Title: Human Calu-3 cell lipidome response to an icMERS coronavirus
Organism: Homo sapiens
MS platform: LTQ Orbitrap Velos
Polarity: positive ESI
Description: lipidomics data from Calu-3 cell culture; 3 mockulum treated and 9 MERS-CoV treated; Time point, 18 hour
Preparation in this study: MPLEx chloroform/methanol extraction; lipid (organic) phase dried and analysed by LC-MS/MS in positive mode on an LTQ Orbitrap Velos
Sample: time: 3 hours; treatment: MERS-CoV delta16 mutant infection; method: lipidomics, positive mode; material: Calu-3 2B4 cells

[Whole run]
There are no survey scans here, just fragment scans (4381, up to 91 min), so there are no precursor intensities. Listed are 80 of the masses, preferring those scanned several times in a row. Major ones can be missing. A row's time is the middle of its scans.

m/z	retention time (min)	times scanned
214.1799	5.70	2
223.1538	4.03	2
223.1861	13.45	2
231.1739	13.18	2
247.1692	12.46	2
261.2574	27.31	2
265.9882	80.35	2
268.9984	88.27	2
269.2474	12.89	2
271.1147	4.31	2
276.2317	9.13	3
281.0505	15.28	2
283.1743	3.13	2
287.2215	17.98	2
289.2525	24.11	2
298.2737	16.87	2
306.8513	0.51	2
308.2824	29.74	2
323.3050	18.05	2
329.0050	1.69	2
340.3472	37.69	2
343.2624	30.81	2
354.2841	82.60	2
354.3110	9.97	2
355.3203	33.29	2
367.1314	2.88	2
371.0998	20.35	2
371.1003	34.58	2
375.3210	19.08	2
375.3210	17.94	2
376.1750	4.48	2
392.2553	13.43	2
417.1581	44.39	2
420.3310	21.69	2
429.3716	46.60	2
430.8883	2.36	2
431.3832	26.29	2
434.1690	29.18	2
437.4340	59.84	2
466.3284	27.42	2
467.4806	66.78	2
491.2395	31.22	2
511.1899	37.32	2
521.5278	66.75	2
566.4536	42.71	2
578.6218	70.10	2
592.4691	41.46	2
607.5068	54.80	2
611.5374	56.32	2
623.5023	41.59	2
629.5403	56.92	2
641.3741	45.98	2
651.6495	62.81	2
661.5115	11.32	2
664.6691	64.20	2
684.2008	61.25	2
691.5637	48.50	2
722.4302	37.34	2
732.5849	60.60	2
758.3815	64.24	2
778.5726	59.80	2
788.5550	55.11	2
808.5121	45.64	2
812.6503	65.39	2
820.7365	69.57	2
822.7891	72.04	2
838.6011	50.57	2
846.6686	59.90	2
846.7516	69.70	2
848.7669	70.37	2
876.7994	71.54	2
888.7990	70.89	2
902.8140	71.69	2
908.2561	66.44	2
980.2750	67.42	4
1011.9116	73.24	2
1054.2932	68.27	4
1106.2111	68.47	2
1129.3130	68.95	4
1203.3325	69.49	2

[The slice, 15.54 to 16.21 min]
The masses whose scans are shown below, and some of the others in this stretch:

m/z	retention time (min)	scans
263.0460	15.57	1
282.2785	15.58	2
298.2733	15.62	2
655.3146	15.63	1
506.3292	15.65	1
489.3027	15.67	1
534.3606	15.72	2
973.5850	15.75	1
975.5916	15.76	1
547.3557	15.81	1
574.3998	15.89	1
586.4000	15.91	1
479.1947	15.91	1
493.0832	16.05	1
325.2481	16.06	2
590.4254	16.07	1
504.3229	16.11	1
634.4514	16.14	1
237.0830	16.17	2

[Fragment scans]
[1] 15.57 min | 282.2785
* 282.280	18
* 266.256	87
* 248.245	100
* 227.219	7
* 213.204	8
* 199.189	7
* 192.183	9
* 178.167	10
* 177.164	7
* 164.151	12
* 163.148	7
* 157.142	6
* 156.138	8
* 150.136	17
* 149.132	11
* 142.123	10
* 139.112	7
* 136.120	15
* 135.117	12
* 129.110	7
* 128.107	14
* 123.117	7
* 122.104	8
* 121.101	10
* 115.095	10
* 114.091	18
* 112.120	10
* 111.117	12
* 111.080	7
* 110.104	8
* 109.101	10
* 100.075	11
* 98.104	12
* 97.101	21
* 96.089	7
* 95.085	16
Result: Composition C18H36NO+; not identified further. Some main peaks are unassigned, so the spectrum may be mixed.

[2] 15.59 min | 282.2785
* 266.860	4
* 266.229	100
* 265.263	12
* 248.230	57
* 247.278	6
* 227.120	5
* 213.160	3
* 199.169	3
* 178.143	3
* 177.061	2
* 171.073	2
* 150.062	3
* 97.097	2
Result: Best ion formula, uncertain: C18H36NO+. Some main peaks are unassigned, so the spectrum may be mixed.

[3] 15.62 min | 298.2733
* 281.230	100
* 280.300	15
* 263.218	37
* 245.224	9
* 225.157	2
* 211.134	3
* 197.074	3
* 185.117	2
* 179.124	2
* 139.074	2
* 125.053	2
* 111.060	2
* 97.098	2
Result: Best ion formula, uncertain: C18H36NO2+. This scan alone may not settle the call. Some main peaks are unassigned, so the spectrum may be mixed.

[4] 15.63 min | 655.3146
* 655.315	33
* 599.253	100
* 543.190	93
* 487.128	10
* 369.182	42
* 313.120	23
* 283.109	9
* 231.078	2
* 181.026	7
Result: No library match. Ranked ion formulas (unconfirmed): C40H44N2NaO5+, score 0.20. Neutral losses: C4H8 to 599.253.

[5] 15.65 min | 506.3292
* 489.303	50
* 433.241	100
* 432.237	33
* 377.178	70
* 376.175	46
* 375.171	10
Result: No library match. Ranked ion formulas (unconfirmed): C29H48NO4S+, score 0.45; C23H49NNaO9+, score 0.11. Neutral losses: NH3 to 489.303.

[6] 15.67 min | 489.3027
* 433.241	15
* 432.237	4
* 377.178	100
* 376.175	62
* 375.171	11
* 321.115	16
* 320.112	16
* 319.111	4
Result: Best ion formula, uncertain: C29H44O4P+. What was isolated is the M+2 isotope of that ion.

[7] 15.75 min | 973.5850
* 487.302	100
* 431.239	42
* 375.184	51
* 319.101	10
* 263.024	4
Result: Best ion formula, uncertain: C58H87O8P2+. This scan alone may not settle the call.

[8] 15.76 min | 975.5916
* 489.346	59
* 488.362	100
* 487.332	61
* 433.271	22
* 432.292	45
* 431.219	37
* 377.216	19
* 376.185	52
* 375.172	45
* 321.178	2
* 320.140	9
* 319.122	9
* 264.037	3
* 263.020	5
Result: Best ion formula, uncertain: C58H87O8P2+. What was isolated is the M+2 isotope of that ion. Confidence 0.69.

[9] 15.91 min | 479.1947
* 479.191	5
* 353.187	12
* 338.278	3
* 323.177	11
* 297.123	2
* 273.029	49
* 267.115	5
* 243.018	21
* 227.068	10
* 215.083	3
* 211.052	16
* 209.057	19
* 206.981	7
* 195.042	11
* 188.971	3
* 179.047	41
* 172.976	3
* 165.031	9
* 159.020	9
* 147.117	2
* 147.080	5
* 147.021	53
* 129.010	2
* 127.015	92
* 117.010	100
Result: C21H37O8P2+; most likely C21H36O8P2 as [M+H]+. No structure assigned. Confidence 0.80.
Possible structures for C21H36O8P2 [M+H]+ (probability): COP(=O)(OC)OCC1(CO)COP(Oc2ccc(C(C)(C)C)cc2C(C)(C)C)OC1 (in silico) 0.13; other 0.87

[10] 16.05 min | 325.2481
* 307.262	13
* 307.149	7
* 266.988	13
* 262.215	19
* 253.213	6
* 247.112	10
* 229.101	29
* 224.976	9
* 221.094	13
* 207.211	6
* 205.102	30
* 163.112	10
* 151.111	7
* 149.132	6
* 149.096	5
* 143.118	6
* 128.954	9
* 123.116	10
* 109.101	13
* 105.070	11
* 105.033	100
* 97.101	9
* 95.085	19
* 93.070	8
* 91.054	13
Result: Best ion formula, uncertain: C18H33N2O3+. Confidence 0.57.

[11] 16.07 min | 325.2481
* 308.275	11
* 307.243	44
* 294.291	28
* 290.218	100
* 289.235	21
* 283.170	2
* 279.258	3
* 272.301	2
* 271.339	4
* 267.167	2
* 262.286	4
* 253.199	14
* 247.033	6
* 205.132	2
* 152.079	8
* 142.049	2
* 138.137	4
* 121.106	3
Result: Best ion formula, uncertain: C18H33N2O3+. This scan alone may not settle the call. Some main peaks are unassigned, so the spectrum may be mixed.

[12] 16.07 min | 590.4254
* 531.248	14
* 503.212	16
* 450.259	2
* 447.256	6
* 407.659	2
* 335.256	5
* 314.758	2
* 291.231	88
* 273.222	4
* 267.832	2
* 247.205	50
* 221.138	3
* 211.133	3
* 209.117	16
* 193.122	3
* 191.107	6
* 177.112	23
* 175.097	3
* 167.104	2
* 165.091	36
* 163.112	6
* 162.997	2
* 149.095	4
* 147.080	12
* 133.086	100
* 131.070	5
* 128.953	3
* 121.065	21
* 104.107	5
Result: [M+NH4]+ of C31H56O9; a weak lead is CCCCCCCCCc1ccc(OCCOCCOCCOCCOCCOCCOCCOCCO)cc1 or something close to it. Confidence 0.52. Class: Phenol ethers.
Possible structures for C31H56O9 [M+NH4]+ (probability): CCCCCCCCCc1ccc(OCCOCCOCCOCCOCCOCCOCCOCCO)cc1 0.40; CCCCCCC(C)(C)c1ccc(OCCOCCOCCOCCOCCOCCOCCOCCO)cc1 0.08; CCCCC(CCCC)c1ccc(OCCOCCOCCOCCOCCOCCOCCOCCO)cc1 0.04; CCC(C)CCC(CC)c1ccc(OCCOCCOCCOCCOCCOCCOCCOCCO)cc1 0.04; other 0.44

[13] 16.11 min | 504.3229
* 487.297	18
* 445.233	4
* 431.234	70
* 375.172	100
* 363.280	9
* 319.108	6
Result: Best ion formula, uncertain: C29H47NO4P+. Confidence 0.59.
Possible structures for C29H43O4P [M+NH4]+ (probability): CC(C)(C)c1cc2c(c(C(C)(C)C)c1)OP(=O)(O)Oc1c(cc(C(C)(C)C)cc1C(C)(C)C)C2 0.47; other 0.53

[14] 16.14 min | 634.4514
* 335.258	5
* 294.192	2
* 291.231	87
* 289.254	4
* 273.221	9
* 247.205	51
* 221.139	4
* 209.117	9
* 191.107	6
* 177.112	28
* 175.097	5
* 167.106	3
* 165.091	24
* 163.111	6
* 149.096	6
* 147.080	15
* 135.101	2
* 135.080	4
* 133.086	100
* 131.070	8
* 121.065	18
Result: Tentatively Nonoxynol-9, CCCCCCCCCc1ccc(OCCOCCOCCOCCOCCOCCOCCOCCOCCO)cc1 (C33H60O10, [M+NH4]+). Confidence 0.66. Class: Phenol ethers.
Possible structures for C33H60O10 [M+NH4]+ (probability): Nonoxynol-9, CCCCCCCCCc1ccc(OCCOCCOCCOCCOCCOCCOCCOCCOCCO)cc1 0.66; CCC(C)CC(C)(CC)c1ccc(OCCOCCOCCOCCOCCOCCOCCOCCOCCO)cc1 0.06; CCC(C)CCC(CC)c1ccc(OCCOCCOCCOCCOCCOCCOCCOCCOCCO)cc1 0.05; CCCCCCC(C)(C)c1ccc(OCCOCCOCCOCCOCCOCCOCCOCCOCCO)cc1 0.04; other 0.19

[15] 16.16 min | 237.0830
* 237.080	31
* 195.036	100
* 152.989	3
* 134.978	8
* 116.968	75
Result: Likely inorganic or metal-containing ion. Confidence 0.93.

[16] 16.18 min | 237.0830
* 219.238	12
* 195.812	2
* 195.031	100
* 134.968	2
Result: Likely inorganic or metal-containing ion. This scan alone may not settle the call. Confidence 0.91.

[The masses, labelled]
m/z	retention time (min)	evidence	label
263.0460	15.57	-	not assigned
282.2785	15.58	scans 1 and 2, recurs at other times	probably C18H36NO+ (the spectrum may be mixed) (perhaps background, or a peak's tail)
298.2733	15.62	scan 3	tentatively C18H36NO2+ (the spectrum may be mixed)
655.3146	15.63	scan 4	not assigned
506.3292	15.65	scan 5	not assigned
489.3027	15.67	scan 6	perhaps an isotope peak of C29H44O4P+
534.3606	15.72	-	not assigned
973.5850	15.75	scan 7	tentatively C58H87O8P2+
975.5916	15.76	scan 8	perhaps an isotope peak of C58H87O8P2+
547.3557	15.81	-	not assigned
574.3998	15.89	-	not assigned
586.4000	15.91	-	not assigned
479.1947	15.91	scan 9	probably C21H36O8P2 [M+H]+
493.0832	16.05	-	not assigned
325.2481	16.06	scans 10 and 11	tentatively C18H33N2O3+
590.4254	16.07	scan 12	tentatively CCCCCCCCCc1ccc(OCCOCCOCCOCCOCCOCCOCCOCCO)cc1 or an isomer, C31H56O9 [M+NH4]+, usually a lab contaminant
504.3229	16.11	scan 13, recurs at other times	tentatively C29H47NO4P+ (perhaps background, or a peak's tail)
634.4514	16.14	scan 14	tentatively Nonoxynol-9, C33H60O10 [M+NH4]+, usually a lab contaminant
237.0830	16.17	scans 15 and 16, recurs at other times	probably an inorganic or metal-containing ion (perhaps background, or a peak's tail)